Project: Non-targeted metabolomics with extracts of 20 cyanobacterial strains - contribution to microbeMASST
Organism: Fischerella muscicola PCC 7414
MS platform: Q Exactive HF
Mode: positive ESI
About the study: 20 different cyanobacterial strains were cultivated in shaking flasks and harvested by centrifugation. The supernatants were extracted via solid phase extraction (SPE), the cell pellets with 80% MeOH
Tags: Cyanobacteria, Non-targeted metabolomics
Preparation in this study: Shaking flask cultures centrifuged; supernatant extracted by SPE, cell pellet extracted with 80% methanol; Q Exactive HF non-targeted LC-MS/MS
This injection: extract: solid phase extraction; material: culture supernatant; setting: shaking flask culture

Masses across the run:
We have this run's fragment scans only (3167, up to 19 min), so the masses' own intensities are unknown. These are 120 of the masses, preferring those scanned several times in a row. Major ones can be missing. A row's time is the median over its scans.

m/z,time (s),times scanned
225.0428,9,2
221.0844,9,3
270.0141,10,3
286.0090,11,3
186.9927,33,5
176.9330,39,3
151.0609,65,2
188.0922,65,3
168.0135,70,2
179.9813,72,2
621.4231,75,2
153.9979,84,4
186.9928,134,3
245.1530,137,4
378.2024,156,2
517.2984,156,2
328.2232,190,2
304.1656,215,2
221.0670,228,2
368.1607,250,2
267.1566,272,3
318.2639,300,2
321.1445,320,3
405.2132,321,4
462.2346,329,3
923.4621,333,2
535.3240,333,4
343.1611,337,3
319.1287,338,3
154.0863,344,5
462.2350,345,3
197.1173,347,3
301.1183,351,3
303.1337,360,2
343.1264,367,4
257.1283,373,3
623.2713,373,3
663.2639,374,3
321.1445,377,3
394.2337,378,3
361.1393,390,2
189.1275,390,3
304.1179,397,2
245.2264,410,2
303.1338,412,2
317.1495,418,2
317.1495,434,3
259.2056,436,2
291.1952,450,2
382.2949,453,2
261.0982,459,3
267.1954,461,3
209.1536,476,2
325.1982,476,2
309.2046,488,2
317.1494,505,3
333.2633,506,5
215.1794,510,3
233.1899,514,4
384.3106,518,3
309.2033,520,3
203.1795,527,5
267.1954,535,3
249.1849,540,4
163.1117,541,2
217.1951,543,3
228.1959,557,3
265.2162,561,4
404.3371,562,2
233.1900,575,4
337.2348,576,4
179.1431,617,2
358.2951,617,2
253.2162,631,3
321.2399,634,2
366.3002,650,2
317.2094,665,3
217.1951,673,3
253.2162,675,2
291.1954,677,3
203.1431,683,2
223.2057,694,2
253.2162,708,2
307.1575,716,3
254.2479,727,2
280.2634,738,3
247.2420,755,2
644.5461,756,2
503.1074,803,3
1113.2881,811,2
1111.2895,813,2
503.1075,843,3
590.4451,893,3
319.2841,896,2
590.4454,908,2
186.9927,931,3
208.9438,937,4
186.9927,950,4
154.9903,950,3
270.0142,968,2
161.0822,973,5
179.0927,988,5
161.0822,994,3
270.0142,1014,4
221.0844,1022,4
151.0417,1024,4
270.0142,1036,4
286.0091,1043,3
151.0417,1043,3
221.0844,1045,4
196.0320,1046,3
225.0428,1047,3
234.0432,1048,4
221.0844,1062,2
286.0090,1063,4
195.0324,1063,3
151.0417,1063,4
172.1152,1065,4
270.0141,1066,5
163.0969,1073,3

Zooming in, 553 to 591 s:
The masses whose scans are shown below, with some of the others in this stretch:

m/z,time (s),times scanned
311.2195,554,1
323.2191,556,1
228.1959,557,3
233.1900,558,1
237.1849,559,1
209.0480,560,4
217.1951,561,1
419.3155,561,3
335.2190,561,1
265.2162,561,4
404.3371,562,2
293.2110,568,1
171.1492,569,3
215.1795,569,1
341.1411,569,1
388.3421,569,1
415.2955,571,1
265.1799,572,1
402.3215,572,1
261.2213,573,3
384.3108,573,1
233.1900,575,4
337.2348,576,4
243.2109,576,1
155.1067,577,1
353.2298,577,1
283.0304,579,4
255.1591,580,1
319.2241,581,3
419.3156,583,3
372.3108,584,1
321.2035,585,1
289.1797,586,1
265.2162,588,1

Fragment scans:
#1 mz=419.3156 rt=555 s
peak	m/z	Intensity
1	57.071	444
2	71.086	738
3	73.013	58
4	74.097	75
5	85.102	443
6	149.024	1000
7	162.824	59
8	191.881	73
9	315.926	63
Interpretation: By mass alone: 85.102 C6H13+, 71.086 C5H11+.

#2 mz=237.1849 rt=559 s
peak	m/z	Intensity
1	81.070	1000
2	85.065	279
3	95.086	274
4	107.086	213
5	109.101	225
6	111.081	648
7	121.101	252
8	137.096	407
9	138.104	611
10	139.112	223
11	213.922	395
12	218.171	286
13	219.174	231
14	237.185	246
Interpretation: Composition C15H25O2+; not identified further.
Annotated peaks: 237.185 precursor | 219.174 C15H23O+ (loss of H2O) | 139.112 C9H15O+ (loss of C6H10O) | 137.096 C9H13O+ | 121.101 C9H13+ | 111.081 C7H11O+ | 109.101 C8H13+ | 107.086 C8H11+ | 95.086 C7H11+ | 85.065 C5H9O+ | 81.070 C6H9+

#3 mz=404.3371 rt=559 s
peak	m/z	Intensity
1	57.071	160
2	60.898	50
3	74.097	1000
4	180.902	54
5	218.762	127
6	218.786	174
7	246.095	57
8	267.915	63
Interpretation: Ion formula probably C22H46NO5+.
Annotated peaks: 74.097 C4H12N+ | 57.071 C4H9+

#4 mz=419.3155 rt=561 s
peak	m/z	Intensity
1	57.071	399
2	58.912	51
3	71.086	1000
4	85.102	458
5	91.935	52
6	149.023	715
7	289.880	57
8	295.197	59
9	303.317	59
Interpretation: Formula candidates: C26H43O4+ 0.84. Top candidate: [M+H]+ of C26H42O4. Under C26H43O4+: peaks explained: 149.023 C8H5O3+, 85.102 C6H13+, 71.086 C5H11+, 57.071 C4H9+.

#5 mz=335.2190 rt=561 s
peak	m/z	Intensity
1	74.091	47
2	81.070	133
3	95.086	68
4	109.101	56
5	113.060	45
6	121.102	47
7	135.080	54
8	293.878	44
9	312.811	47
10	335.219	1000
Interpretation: Ion formula probably C18H32NaO4+. The call may need more than this one scan.
Annotated peaks: 335.219 precursor | 121.102 C9H13+ | 113.060 C6H9O2+ | 109.101 C8H13+ | 95.086 C7H11+ | 81.070 C6H9+

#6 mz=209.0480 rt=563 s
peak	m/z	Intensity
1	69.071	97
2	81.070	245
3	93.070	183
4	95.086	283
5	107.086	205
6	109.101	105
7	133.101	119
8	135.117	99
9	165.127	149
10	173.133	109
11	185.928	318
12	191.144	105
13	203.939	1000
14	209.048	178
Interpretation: Likely inorganic or metal-containing ion. This scan alone may not settle the call.

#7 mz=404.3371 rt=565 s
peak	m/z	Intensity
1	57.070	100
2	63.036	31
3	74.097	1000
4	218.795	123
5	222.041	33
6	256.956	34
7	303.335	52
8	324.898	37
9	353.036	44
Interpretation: Ion formula probably C22H46NO5+.
Annotated peaks: 74.097 C4H12N+ | 57.070 C4H9+

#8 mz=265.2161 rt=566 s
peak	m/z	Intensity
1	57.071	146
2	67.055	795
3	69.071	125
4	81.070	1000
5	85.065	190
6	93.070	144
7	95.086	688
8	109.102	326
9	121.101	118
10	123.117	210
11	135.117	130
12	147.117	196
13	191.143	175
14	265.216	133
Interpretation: Composition C17H29O2+; not identified further.
Annotated peaks: 265.216 precursor | 191.143 C13H19O+ (loss of C4H10O) | 147.117 C11H15+ | 135.117 C10H15+ | 123.117 C9H15+ | 121.101 C9H13+ | 109.102 C8H13+ | 95.086 C7H11+ | 93.070 C7H9+ | 85.065 C5H9O+ | 81.070 C6H9+ | 69.071 C5H9+ | 67.055 C5H7+ | 57.071 C4H9+

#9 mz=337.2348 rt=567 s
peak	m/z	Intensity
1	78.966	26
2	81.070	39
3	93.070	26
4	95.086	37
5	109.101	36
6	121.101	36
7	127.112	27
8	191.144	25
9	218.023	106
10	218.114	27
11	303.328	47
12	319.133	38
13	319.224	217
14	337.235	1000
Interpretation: Composition C18H34NaO4+; not identified further. This scan alone may not settle the call.

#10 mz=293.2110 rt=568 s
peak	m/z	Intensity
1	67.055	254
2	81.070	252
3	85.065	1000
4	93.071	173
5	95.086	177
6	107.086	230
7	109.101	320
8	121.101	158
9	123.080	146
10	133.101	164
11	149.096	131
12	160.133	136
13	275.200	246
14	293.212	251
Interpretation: Composition C18H29O3+; not identified further.
Annotated peaks: 293.212 precursor | 275.200 C18H27O2+ (loss of H2O) | 149.096 C10H13O+ | 133.101 C10H13+ | 123.080 C8H11O+ | 121.101 C9H13+ | 109.101 C8H13+ | 107.086 C8H11+ | 95.086 C7H11+ | 93.071 C7H9+ | 85.065 C5H9O+ | 81.070 C6H9+ | 67.055 C5H7+

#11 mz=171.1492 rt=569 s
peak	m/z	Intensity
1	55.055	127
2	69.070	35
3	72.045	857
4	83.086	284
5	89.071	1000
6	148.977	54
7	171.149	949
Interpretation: C9H19N2O+; most likely C9H18N2O as [M+H]+. No structure assigned.
Annotated peaks: 171.149 precursor | 89.071 C3H9N2O+ (loss of C6H10) | 83.086 C6H11+ (loss of C3H8N2O) | 72.045 C3H6NO+ (loss of C6H13N) | 55.055 C4H7+
Candidates for C9H18N2O [M+H]+, with the chance of each: 0.28 3-Cyclohexyl-1,1-dimethylurea, CN(C)C(=O)NC1CCCCC1 | 0.72 something else

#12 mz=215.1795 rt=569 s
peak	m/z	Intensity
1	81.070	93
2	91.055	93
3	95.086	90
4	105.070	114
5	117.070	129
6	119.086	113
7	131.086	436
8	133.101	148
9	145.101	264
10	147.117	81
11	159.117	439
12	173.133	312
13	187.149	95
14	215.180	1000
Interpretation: Composition C16H23+; not identified further.
Annotated peaks: 215.180 precursor | 187.149 C14H19+ (loss of C2H4) | 173.133 C13H17+ (loss of C3H6) | 159.117 C12H15+ (loss of C4H8) | 147.117 C11H15+ (loss of C5H8) | 145.101 C11H13+ (loss of C5H10) | 133.101 C10H13+ (loss of C6H10) | 131.086 C10H11+ (loss of C6H12) | 119.086 C9H11+ (loss of C7H12) | 117.070 C9H9+ (loss of C7H14) | 105.070 C8H9+ | 95.086 C7H11+ | 91.055 C7H7+ | 81.070 C6H9+

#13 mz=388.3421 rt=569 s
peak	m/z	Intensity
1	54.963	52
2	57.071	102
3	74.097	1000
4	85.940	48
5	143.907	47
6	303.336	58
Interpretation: Composition C22H46NO4+; not identified further.
Annotated peaks: 74.097 C4H12N+ | 57.071 C4H9+

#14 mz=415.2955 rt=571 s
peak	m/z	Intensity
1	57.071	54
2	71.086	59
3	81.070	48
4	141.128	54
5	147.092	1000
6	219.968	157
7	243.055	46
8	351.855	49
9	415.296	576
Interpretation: Formula candidates: C25H39N2O3+ 0.56. Top candidate: [M+H]+ of C25H38N2O3. Under C25H39N2O3+: peaks explained: 147.092 C9H11N2+, 141.128 C9H17O+, 81.070 C6H9+, 71.086 C5H11+, 57.071 C4H9+.

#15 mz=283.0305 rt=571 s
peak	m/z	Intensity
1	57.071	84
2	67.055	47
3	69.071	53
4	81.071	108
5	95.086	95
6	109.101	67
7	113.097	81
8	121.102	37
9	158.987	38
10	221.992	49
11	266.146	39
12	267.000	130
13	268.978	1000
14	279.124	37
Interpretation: Unassigned.

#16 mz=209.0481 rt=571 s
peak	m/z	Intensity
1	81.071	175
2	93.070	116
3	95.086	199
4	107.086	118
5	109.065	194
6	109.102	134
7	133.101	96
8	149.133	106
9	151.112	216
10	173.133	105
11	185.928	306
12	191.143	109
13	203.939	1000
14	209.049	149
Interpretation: Likely inorganic or metal-containing ion. This scan alone may not settle the call.

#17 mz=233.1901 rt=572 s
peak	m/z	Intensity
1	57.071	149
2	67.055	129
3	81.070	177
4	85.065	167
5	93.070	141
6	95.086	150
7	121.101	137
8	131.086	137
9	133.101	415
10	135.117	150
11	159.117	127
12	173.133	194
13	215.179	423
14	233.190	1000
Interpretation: Composition C16H25O+; not identified further. Likely class: Fatty Acyls.
Annotated peaks: 233.190 precursor | 215.179 C16H23+ (loss of H2O) | 173.133 C13H17+ (loss of C3H8O) | 159.117 C12H15+ (loss of C4H10O) | 135.117 C10H15+ (loss of C6H10O) | 133.101 C10H13+ | 131.086 C10H11+ | 121.101 C9H13+ | 95.086 C7H11+ | 93.070 C7H9+ | 85.065 C5H9O+ | 81.070 C6H9+ | 67.055 C5H7+ | 57.071 C4H9+

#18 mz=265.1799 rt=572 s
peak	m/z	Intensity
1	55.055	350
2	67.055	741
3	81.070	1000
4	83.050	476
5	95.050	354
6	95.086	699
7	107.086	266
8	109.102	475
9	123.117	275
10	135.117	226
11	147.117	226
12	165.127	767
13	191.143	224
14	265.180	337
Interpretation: Composition C16H25O3+; not identified further.
Annotated peaks: 265.180 precursor | 191.143 C13H19O+ (loss of C3H6O2) | 165.127 C11H17O+ | 147.117 C11H15+ | 135.117 C10H15+ | 123.117 C9H15+ | 109.102 C8H13+ | 107.086 C8H11+ | 95.086 C7H11+ | 95.050 C6H7O+ | 83.050 C5H7O+ | 81.070 C6H9+ | 67.055 C5H7+ | 55.055 C4H7+

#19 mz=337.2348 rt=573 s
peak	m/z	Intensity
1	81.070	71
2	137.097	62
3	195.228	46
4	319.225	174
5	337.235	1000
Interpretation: Ion formula probably C18H34NaO4+.
Annotated peaks: 337.235 precursor | 319.225 C18H32NaO3+ (loss of H2O) | 137.097 C9H13O+ | 81.070 C6H9+

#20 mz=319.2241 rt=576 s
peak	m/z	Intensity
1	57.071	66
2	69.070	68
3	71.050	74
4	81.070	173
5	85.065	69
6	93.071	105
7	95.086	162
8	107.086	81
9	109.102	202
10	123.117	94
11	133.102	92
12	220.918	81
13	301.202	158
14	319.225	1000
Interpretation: Ion formula probably C18H32NaO3+. Another ion of the same compound would help confirm this.
Annotated peaks: 319.225 precursor | 133.102 C10H13+ | 123.117 C9H15+ | 109.102 C8H13+ | 107.086 C8H11+ | 95.086 C7H11+ | 93.071 C7H9+ | 85.065 C5H9O+ | 81.070 C6H9+ | 71.050 C4H7O+ | 69.070 C5H9+ | 57.071 C4H9+

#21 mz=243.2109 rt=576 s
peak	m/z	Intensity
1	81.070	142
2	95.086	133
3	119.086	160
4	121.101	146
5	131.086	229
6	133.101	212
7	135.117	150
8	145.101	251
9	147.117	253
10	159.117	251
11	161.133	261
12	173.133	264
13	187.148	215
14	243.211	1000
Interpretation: Composition C18H27+; not identified further.
Annotated peaks: 243.211 precursor | 187.148 C14H19+ (loss of C4H8) | 173.133 C13H17+ (loss of C5H10) | 161.133 C12H17+ (loss of C6H10) | 159.117 C12H15+ (loss of C6H12) | 147.117 C11H15+ (loss of C7H12) | 145.101 C11H13+ (loss of C7H14) | 135.117 C10H15+ | 133.101 C10H13+ | 131.086 C10H11+ | 121.101 C9H13+ | 119.086 C9H11+ | 95.086 C7H11+ | 81.070 C6H9+

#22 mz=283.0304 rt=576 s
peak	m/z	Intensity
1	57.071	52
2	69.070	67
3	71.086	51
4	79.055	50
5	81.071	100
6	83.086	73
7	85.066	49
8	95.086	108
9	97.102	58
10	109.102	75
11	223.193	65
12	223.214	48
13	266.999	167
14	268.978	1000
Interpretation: By mass alone: 79.055 C6H7+, 69.070 C5H9+.

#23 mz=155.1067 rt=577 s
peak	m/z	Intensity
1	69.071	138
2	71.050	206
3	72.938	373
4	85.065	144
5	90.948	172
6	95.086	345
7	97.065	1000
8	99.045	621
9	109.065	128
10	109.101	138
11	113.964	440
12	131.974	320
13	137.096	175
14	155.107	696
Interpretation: C9H15O2+; most likely C9H14O2 as [M+H]+. No structure assigned.
Annotated peaks: 155.107 precursor | 137.096 C9H13O+ (loss of H2O) | 109.101 C8H13+ (loss of CH2O2) | 109.065 C7H9O+ (loss of C2H6O) | 99.045 C5H7O2+ (loss of C4H8) | 97.065 C6H9O+ (loss of C3H6O) | 95.086 C7H11+ (loss of C2H4O2) | 85.065 C5H9O+ (loss of C4H6O) | 71.050 C4H7O+ (loss of C5H8O) | 69.071 C5H9+ (loss of C4H6O2)

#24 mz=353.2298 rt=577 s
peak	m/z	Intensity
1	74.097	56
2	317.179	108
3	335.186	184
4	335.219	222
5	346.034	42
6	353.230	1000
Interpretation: Ion formula probably C18H34NaO5+. Another ion of the same compound would help confirm this.

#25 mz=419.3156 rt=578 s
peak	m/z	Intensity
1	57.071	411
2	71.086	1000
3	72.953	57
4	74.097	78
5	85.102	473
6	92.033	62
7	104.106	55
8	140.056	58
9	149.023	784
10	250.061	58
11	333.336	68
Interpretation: Formula candidates: C26H43O4+ 0.89. Top candidate: [M+H]+ of C26H42O4. Under C26H43O4+: fragments: 149.023 C8H5O3+, 85.102 C6H13+, 71.086 C5H11+, 57.071 C4H9+.

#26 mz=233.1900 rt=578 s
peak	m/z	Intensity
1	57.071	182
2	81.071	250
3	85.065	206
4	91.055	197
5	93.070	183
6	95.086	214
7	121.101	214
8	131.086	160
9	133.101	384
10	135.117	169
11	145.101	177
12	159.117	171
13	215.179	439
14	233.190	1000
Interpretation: Composition C16H25O+; not identified further.
Annotated peaks: 233.190 precursor | 159.117 C12H15+ (loss of C4H10O) | 145.101 C11H13+ (loss of C5H12O) | 135.117 C10H15+ (loss of C6H10O) | 133.101 C10H13+ | 131.086 C10H11+ | 121.101 C9H13+ | 95.086 C7H11+ | 93.070 C7H9+ | 91.055 C7H7+ | 85.065 C5H9O+ | 81.071 C6H9+ | 57.071 C4H9+

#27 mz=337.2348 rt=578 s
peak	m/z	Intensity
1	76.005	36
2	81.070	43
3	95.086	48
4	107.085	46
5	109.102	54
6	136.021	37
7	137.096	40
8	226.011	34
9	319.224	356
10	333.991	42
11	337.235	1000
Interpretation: C18H34NaO4+; most likely C18H34O4 as [M+Na]+. No structure assigned.

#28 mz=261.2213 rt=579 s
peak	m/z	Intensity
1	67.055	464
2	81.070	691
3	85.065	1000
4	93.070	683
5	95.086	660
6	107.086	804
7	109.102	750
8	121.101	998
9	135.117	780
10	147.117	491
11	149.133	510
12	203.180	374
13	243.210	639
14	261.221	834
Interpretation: Composition C18H29O+; not identified further.
Annotated peaks: 261.221 precursor | 203.180 C15H23+ (loss of C3H6O) | 149.133 C11H17+ | 147.117 C11H15+ | 135.117 C10H15+ | 121.101 C9H13+ | 109.102 C8H13+ | 107.086 C8H11+ | 95.086 C7H11+ | 93.070 C7H9+ | 85.065 C5H9O+ | 81.070 C6H9+ | 67.055 C5H7+

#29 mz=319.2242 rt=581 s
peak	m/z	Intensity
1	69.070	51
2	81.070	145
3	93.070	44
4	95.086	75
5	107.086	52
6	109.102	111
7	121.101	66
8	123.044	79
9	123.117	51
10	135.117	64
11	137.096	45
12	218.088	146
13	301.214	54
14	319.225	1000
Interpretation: Composition C18H32NaO3+; not identified further. Another ion of the same compound would help confirm this.
Annotated peaks: 319.225 precursor | 137.096 C9H13O+ | 135.117 C10H15+ | 123.117 C9H15+ | 123.044 C7H7O2+ | 121.101 C9H13+ | 109.102 C8H13+ | 107.086 C8H11+ | 95.086 C7H11+ | 93.070 C7H9+ | 81.070 C6H9+ | 69.070 C5H9+

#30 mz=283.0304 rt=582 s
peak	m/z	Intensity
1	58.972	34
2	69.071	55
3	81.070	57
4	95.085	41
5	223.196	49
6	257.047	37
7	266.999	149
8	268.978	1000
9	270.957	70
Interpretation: Likely inorganic or metal-containing ion.

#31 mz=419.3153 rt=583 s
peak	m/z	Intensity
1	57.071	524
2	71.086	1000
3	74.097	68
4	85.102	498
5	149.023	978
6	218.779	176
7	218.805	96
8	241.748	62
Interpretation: By mass alone: 149.023 C8H5O3+, 85.102 C6H13+, 74.097 C4H12N+, 71.086 C5H11+. Possible markers: 149.023 (phthalate).

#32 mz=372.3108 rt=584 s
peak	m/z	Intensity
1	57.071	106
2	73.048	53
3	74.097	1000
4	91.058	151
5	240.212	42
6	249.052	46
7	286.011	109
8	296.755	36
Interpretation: Composition C21H42NO4+; not identified further.
Annotated peaks: 74.097 C4H12N+ | 57.071 C4H9+

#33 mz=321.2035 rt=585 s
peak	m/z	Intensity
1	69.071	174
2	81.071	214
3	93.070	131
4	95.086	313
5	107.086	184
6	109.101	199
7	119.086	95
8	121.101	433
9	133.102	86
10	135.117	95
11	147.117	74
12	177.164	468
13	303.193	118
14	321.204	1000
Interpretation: Mass differences fit H2O to 303.193. By mass alone: 135.117 C10H15+, 121.101 C9H13+, 119.086 C9H11+, 109.101 C8H13+, 107.086 C8H11+, 95.086 C7H11+, 93.070 C7H9+, 81.071 C6H9+. Formula candidates: C17H30NaO4+ 0.20.

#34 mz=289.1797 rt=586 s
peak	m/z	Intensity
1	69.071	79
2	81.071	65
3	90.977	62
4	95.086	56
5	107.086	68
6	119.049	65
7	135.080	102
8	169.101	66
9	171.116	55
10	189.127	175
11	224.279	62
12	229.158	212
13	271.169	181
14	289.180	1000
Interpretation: Composition C18H25O3+; not identified further.
Annotated peaks: 289.180 precursor | 271.169 C18H23O2+ (loss of H2O) | 229.158 C16H21O+ (loss of C2H4O2) | 189.127 C13H17O+ | 171.116 C13H15+ | 169.101 C13H13+ | 135.080 C9H11O+ | 119.049 C8H7O+ | 107.086 C8H11+ | 95.086 C7H11+ | 81.071 C6H9+ | 69.071 C5H9+
Candidates for C18H24O3 [M+H]+, with the chance of each: 0.12 CC=C(C)C(=O)OC(C)c1ccc2c(c1)CCC(C)(C)O2 | 0.03 CC12CC=CCC1C1CCC(=O)C(CCC(=O)O)=C1CC2 | 0.85 something else

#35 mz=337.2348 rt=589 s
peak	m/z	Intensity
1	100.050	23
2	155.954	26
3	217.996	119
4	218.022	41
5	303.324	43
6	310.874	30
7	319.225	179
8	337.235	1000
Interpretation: Composition C18H34NaO4+; not identified further. This scan alone may not settle the call.

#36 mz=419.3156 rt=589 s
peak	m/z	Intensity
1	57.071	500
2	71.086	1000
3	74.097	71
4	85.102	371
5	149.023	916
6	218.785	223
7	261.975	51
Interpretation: By mass alone: 149.023 C8H5O3+, 85.102 C6H13+, 71.086 C5H11+. Possible markers: 149.023 (phthalate).

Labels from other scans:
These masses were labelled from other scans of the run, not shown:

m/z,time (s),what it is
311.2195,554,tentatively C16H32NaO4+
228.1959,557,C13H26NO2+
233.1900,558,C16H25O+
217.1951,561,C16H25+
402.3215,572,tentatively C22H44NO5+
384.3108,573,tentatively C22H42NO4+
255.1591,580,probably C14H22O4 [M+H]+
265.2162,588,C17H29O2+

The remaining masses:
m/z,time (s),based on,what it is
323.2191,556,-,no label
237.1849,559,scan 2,C15H25O2+
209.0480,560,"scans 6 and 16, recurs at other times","probably an inorganic or metal-containing ion (perhaps background, or a peak's tail)"
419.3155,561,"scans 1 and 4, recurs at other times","no label (perhaps background, or a peak's tail)"
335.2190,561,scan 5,tentatively C18H32NaO4+
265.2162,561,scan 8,C17H29O2+
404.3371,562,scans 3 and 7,tentatively C22H46NO5+
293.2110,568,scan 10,C18H29O3+
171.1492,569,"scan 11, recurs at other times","probably C9H18N2O [M+H]+ (perhaps background, or a peak's tail)"
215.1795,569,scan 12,C16H23+
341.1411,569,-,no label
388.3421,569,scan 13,C22H46NO4+
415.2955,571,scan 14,no label
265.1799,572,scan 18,C16H25O3+
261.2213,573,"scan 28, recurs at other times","C18H29O+ (perhaps background, or a peak's tail)"
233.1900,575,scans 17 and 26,C16H25O+
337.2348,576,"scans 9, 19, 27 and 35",probably C18H34O4 [M+Na]+
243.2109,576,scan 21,C18H27+
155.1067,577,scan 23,probably C9H14O2 [M+H]+
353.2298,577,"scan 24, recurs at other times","tentatively C18H34NaO5+ (perhaps background, or a peak's tail)"
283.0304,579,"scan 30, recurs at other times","probably an inorganic or metal-containing ion (perhaps background, or a peak's tail)"
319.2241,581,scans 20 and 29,tentatively C18H32NaO3+
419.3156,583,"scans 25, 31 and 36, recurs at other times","no label (perhaps background, or a peak's tail)"
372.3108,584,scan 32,C21H42NO4+
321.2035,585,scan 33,no label
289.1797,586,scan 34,C18H25O3+